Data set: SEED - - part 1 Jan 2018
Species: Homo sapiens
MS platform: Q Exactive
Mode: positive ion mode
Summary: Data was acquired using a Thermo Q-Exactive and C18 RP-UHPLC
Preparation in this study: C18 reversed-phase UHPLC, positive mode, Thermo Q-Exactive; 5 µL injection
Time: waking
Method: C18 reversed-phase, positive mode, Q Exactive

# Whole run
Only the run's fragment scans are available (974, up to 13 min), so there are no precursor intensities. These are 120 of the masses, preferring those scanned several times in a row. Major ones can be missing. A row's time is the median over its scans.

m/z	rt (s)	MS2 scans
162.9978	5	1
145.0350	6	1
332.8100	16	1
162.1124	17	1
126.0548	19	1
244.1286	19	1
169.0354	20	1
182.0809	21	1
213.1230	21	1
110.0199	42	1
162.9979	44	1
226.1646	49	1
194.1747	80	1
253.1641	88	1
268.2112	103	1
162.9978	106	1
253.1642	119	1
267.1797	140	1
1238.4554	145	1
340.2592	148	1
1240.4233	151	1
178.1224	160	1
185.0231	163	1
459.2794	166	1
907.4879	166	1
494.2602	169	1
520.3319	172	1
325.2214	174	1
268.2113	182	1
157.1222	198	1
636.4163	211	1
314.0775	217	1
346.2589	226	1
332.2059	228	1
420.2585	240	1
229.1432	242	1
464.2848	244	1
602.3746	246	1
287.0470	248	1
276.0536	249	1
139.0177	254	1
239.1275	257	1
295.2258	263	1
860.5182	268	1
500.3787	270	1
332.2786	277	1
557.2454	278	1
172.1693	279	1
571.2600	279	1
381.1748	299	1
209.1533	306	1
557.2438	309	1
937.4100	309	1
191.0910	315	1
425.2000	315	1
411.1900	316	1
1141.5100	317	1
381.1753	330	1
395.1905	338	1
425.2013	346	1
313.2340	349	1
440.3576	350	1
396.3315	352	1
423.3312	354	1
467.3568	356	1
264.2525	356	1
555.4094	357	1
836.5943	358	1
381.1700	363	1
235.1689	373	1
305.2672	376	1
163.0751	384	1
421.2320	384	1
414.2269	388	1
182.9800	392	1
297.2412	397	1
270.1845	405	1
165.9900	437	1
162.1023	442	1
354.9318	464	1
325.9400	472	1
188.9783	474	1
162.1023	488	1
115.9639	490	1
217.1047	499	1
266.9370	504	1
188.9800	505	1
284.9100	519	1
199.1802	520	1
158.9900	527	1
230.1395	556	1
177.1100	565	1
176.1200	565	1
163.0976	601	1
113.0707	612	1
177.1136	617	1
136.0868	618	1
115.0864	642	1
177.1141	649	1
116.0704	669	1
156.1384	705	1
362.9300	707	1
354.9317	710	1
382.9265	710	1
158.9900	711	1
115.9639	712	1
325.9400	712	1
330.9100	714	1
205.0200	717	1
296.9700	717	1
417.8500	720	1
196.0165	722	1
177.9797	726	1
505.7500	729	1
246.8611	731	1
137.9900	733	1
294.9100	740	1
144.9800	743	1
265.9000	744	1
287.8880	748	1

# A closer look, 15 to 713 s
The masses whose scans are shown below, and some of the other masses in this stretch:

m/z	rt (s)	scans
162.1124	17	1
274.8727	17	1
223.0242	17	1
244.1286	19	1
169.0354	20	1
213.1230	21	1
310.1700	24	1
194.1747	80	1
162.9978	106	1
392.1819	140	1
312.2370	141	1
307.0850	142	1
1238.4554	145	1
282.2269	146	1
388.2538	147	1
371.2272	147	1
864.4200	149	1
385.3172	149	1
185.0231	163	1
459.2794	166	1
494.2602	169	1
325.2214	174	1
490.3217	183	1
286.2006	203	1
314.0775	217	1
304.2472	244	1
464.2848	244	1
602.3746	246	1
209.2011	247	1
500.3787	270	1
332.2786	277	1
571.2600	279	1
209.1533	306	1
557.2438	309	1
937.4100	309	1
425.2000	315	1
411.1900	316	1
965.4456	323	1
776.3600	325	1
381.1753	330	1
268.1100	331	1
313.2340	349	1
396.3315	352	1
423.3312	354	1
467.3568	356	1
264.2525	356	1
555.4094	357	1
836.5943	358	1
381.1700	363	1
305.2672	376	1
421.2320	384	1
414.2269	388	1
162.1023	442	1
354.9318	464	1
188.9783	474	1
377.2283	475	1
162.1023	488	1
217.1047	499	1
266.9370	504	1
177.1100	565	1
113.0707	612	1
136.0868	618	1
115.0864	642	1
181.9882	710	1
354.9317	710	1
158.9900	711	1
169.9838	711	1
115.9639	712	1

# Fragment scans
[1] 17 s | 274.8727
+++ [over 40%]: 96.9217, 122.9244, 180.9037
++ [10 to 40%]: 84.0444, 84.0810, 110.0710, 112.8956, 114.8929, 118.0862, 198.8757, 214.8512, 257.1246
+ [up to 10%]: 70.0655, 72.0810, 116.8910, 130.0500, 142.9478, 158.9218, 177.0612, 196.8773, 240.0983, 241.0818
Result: Likely inorganic or metal-containing ion.

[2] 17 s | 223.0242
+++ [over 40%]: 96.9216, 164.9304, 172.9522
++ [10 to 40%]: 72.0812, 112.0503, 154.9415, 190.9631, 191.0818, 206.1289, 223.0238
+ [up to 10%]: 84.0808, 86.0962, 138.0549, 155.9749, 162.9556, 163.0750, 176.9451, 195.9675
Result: Low-mass fragments fit 112.0503 C4H6N3O+.

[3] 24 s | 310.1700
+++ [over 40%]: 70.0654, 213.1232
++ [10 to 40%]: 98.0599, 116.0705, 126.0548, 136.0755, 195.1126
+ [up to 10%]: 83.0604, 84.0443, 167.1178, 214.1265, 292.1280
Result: Low-mass fragments fit 167.1178 C9H15N2O+, 116.0705 C5H10NO2+, 98.0599 C5H8NO+, 70.0654 C4H8N+.

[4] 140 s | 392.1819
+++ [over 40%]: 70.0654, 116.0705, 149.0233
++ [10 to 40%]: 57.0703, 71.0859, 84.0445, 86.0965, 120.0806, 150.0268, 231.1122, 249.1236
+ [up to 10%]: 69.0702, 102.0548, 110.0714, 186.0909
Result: [M+H]+ of C19H25N3O6; probably Glu-Phe-Pro, NC(CCC(=O)O)C(=O)NC(Cc1ccccc1)C(=O)N1CCCC1C(=O)O or a near isomer. Class: Carboxylic acids and derivatives.
Fragment ions:
- 57.0703 C4H9+
- 69.0702 C5H9+
- 70.0654 C4H8N+
- 71.0859 C5H11+
- 84.0445 C4H6NO+
- 86.0965 C5H12N+
- 102.0548 C4H8NO2+
- 110.0714 C5H8N3+
- 116.0705 C5H10NO2+
- 120.0806 C8H10N+
- 149.0233 C8H5O3+
- 186.0909 C12H12NO+
- 231.1122 C13H15N2O2+
- 249.1236 C13H17N2O3+

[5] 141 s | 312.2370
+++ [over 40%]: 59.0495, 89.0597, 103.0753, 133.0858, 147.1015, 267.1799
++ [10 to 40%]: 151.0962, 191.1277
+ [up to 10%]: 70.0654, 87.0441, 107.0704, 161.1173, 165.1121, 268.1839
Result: Mass differences fit C2H7N to 267.1799. Low-mass fragments fit 165.1121 C7H17O4+, 107.0704 C4H11O3+, 103.0753 C5H11O2+, 89.0597 C4H9O2+, 87.0441 C4H7O2+, 70.0654 C4H8N+, 59.0495 C3H7O+.

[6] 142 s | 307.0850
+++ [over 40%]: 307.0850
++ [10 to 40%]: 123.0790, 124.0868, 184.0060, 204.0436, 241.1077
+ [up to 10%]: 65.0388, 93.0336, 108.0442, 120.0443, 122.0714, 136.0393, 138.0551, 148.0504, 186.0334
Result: Likely Cc1cc(C)nc(NS(=O)(=O)c2ccc(NC=O)cc2)n1 (C13H14N4O3S, [M+H]+). Class: Benzene and substituted derivatives.
Fragment ions:
- 65.0388 C5H5+
- 93.0336 C6H5O+
- 108.0442 C6H6NO+
- 120.0443 C7H6NO+
- 122.0714 C6H8N3+
- 123.0790 C6H9N3+•
- 124.0868 C6H10N3+
- 136.0393 C7H6NO2+
- 138.0551 C7H8NO2+
- 148.0504 C7H6N3O+
- 184.0060 C7H6NO3S+
- 186.0334 C6H8N3O2S+
- 204.0436 C6H10N3O3S+
- 241.1077 C13H13N4O+
- 307.0850 C13H15N4O3S+ precursor
Possible structures for C13H14N4O3S [M+H]+ (probability):
- Cc1cc(C)nc(NS(=O)(=O)c2ccc(NC=O)cc2)n1 0.73
- not listed 0.27

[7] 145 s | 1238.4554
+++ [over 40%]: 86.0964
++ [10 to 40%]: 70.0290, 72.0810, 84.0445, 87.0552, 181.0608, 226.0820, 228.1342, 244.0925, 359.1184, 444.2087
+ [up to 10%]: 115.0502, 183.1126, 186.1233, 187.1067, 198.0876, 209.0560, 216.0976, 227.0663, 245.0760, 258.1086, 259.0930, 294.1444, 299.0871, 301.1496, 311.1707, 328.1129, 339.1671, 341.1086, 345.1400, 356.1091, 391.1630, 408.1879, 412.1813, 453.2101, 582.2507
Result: Low-mass fragments fit 115.0502 C4H7N2O2+, 87.0552 C3H7N2O+, 86.0964 C5H12N+, 84.0445 C4H6NO+, 72.0810 C4H10N+, 70.0290 C3H4NO+.

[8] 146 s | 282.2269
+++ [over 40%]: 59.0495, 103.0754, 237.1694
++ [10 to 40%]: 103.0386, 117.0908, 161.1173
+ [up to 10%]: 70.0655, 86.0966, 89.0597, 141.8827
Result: Ion formula probably C13H32NO5+. Class: Organooxygen compounds.
Fragment ions:
- 59.0495 C3H7O+
- 89.0597 C4H9O2+
- 103.0386 C4H7O3+
- 103.0754 C5H11O2+
- 117.0908 C6H13O2+
- 237.1694 C11H25O5+

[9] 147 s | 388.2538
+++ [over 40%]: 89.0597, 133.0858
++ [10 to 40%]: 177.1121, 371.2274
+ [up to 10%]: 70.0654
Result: Octaethylene glycol, OCCOCCOCCOCCOCCOCCOCCOCCO; C16H34O9, [M+NH4]+. No standard was run. Class: Organooxygen compounds.
Fragment ions:
- 89.0597 C4H9O2+
- 133.0858 C6H13O3+
- 177.1121 C8H17O4+
- 371.2274 C16H35O9+
Possible structures for C16H34O9 [M+NH4]+ (probability):
- Octaethylene glycol, OCCOCCOCCOCCOCCOCCOCCOCCO 0.91
- not listed 0.09

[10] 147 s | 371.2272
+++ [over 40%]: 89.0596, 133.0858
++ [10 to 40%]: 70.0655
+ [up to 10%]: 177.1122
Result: Appears at about the same time as scan 9, and together they fit one molecule, C16H34O9, as [M+NH4]+ there and [M+H]+ here. Without that clue: Low-mass fragments fit 133.0858 C6H13O3+, 89.0596 C4H9O2+, 70.0655 C4H8N+.

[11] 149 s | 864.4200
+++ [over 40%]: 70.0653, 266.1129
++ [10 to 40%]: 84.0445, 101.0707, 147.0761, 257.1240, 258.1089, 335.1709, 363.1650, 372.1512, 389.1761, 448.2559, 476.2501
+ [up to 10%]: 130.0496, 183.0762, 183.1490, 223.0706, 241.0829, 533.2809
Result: Ion formula probably C37H58N11O13+.
Fragment ions:
- 70.0653 C4H8N+
- 84.0445 C4H6NO+
- 101.0707 C4H9N2O+
- 130.0496 C5H8NO3+
- 147.0761 C5H11N2O3+
- 183.0762 C8H11N2O3+
- 183.1490 C10H19N2O+
- 223.0706 C10H11N2O4+
- 241.0829 C11H9N6O+
- 257.1240 C10H17N4O4+
- 266.1129 C12H16N3O4+

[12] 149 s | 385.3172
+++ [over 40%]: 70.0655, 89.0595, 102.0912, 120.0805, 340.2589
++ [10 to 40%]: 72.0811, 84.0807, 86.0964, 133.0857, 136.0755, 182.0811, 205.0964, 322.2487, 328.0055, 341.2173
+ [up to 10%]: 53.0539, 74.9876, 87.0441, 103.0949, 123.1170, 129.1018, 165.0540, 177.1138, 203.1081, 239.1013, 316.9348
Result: Mass differences fit C2H7N to 340.2589. Low-mass fragments fit 136.0755 C8H10NO+, 133.0857 C6H13O3+, 129.1018 C6H13N2O+, 123.1170 C9H15+, 120.0805 C8H10N+, 102.0912 C5H12NO+, 89.0595 C4H9O2+, 87.0441 C4H7O2+, 86.0964 C5H12N+, 84.0807 C5H10N+, 72.0811 C4H10N+, 70.0655 C4H8N+.

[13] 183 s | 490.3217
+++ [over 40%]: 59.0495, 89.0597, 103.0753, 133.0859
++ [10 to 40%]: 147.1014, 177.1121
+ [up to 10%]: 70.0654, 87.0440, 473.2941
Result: Likely COCCOCCOCCOCCOCCOCCOCCOCCOCCOCCO (C21H44O11, [M+NH4]+). Class: Organooxygen compounds.
Fragment ions:
- 59.0495 C3H7O+
- 87.0440 C4H7O2+
- 89.0597 C4H9O2+
- 103.0753 C5H11O2+
- 133.0859 C6H13O3+
- 147.1014 C7H15O3+
- 177.1121 C8H17O4+
- 473.2941 C21H45O11+
Possible structures for C21H44O11 [M+NH4]+ (probability):
- COCCOCCOCCOCCOCCOCCOCCOCCOCCOCCO 0.73
- not listed 0.27

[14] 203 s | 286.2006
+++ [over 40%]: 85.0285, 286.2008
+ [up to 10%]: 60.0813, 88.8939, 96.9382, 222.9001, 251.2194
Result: Ion formula probably C15H28NO4+. Class: Fatty Acyls.
Fragment ions:
- 60.0813 C3H10N+
- 85.0285 C4H5O2+
- 286.2008 C15H28NO4+ precursor

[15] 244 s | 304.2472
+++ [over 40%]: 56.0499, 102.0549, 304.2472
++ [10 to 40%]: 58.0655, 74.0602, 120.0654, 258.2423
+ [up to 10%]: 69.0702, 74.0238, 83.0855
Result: Ion C16H34NO4+, likely [M+H]+ of C16H33NO4; structure open.
Fragment ions:
- 56.0499 C3H6N+
- 58.0655 C3H8N+
- 69.0702 C5H9+
- 74.0238 C2H4NO2+
- 74.0602 C3H8NO+
- 83.0855 C6H11+
- 102.0549 C4H8NO2+
- 120.0654 C4H10NO3+
- 258.2423 C15H32NO2+
- 304.2472 C16H34NO4+ precursor

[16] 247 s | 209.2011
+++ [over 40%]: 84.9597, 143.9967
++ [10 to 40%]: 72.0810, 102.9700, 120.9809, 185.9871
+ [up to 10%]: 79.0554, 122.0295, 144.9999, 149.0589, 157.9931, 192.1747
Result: Composition C13H25N2+; not identified further. A better scan would help confirm this. Much of the strong signal is not assigned to this ion.

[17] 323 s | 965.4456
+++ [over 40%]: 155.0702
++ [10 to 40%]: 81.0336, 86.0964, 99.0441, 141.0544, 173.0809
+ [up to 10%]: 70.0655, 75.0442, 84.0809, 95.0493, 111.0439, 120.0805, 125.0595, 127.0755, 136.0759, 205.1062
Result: Low-mass fragments fit 173.0809 C8H13O4+, 155.0702 C8H11O3+, 141.0544 C7H9O3+, 125.0595 C7H9O2+, 120.0805 C8H10N+, 111.0439 C6H7O2+, 99.0441 C5H7O2+, 95.0493 C6H7O+, 86.0964 C5H12N+, 84.0809 C5H10N+, 81.0336 C5H5O+, 75.0442 C3H7O2+.

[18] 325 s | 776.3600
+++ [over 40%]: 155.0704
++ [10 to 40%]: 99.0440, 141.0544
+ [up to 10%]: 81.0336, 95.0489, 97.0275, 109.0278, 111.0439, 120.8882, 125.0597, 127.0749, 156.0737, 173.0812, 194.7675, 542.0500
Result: Low-mass fragments fit 155.0704 C8H11O3+, 141.0544 C7H9O3+, 127.0749 C7H11O2+, 125.0597 C7H9O2+, 111.0439 C6H7O2+, 99.0440 C5H7O2+, 95.0489 C6H7O+, 81.0336 C5H5O+.

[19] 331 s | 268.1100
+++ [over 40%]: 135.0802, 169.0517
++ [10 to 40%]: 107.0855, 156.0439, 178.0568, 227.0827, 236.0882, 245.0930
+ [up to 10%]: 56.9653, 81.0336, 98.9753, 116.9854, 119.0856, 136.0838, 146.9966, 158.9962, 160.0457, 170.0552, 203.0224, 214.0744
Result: Likely calcium adduct ion: CaC11H20N2O3+.

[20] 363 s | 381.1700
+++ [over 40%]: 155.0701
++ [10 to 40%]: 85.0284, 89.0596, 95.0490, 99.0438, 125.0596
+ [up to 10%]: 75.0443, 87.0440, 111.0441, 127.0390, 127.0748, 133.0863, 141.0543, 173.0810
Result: Low-mass fragments fit 173.0810 C8H13O4+, 155.0701 C8H11O3+, 141.0543 C7H9O3+, 127.0390 C6H7O3+, 125.0596 C7H9O2+, 99.0438 C5H7O2+, 95.0490 C6H7O+, 89.0596 C4H9O2+, 87.0440 C4H7O2+, 85.0284 C4H5O2+, 75.0443 C3H7O2+. Candidate ion formulas, none certain: C23H25O5+ 0.38.

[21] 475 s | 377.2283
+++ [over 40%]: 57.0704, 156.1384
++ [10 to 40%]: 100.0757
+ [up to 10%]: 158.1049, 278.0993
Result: Low-mass fragments fit 156.1384 C9H18NO+, 100.0757 C5H10NO+, 57.0704 C4H9+. Candidate ion formulas, none certain: C17H33N2O7+ 0.21.

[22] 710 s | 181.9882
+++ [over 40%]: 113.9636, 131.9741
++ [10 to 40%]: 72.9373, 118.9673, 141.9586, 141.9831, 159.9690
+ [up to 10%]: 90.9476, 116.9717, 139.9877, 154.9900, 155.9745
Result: Likely inorganic or metal-containing ion.

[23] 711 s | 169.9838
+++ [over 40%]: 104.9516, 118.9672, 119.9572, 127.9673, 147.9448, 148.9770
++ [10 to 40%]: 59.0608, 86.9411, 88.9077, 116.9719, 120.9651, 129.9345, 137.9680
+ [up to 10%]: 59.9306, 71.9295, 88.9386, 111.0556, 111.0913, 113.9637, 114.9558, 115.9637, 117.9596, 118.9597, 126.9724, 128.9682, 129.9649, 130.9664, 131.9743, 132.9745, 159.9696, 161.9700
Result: Likely inorganic or metal-containing ion.

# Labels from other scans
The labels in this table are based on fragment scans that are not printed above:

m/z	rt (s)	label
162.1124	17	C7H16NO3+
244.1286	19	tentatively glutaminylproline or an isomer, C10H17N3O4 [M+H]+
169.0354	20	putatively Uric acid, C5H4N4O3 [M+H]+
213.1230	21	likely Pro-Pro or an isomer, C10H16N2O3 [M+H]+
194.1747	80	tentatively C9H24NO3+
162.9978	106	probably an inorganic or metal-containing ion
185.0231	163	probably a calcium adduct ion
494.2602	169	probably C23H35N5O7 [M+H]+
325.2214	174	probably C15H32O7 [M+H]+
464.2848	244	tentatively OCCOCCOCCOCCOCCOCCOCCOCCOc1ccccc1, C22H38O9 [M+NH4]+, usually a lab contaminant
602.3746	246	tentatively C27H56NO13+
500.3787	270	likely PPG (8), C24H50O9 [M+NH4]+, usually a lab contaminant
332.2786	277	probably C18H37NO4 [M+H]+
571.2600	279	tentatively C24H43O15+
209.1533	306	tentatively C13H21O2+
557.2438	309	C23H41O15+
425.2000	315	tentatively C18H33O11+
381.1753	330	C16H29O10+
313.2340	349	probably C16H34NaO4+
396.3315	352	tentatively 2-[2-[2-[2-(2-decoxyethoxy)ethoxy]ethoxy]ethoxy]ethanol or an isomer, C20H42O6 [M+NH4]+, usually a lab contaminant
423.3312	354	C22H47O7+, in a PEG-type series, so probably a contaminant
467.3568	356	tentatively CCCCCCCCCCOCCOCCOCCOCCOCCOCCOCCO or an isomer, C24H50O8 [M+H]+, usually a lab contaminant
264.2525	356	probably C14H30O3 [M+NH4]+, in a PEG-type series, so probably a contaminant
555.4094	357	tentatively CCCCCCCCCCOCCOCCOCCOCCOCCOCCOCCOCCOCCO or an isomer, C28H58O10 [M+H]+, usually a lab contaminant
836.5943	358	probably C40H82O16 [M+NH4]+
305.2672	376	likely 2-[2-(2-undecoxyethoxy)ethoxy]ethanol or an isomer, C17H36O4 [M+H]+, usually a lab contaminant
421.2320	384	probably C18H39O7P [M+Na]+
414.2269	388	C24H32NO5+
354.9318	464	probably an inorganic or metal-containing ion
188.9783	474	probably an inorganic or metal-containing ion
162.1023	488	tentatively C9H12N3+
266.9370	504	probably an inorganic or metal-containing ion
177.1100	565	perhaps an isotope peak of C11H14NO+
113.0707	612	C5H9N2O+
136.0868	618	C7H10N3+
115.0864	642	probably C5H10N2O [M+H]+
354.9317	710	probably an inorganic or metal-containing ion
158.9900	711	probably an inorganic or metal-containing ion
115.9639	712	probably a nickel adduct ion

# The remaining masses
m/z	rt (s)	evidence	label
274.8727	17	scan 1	probably an inorganic or metal-containing ion
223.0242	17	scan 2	unknown
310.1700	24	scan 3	unknown
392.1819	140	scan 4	likely Glu-Phe-Pro or an isomer, C19H25N3O6 [M+H]+
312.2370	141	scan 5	unknown
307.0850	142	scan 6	likely Cc1cc(C)nc(NS(=O)(=O)c2ccc(NC=O)cc2)n1, C13H14N4O3S [M+H]+
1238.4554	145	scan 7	unknown
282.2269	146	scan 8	tentatively C13H32NO5+
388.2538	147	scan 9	Octaethylene glycol, C16H34O9 [M+NH4]+, usually a lab contaminant
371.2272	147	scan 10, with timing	probably [M+H]+ of the molecule that gives 388.2538 (Octaethylene glycol), usually a lab contaminant
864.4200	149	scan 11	tentatively C37H58N11O13+
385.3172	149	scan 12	unknown
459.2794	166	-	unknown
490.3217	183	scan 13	likely COCCOCCOCCOCCOCCOCCOCCOCCOCCOCCO, C21H44O11 [M+NH4]+, usually a lab contaminant
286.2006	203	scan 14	tentatively C15H28NO4+
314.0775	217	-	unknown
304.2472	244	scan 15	probably C16H33NO4 [M+H]+
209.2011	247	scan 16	probably C13H25N2+ (the spectrum may be mixed)
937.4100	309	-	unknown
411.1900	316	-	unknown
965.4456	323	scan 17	unknown
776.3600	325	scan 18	unknown
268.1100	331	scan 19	probably a calcium adduct ion
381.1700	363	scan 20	unknown
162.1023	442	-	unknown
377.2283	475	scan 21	unknown
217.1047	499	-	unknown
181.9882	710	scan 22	probably an inorganic or metal-containing ion
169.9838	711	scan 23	probably an inorganic or metal-containing ion

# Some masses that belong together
- At 147 s, 2 masses probably come from one molecule, Octaethylene glycol (C16H34O9), usually a lab contaminant: 388.2538 [M+NH4]+ and 371.2272 [M+H]+.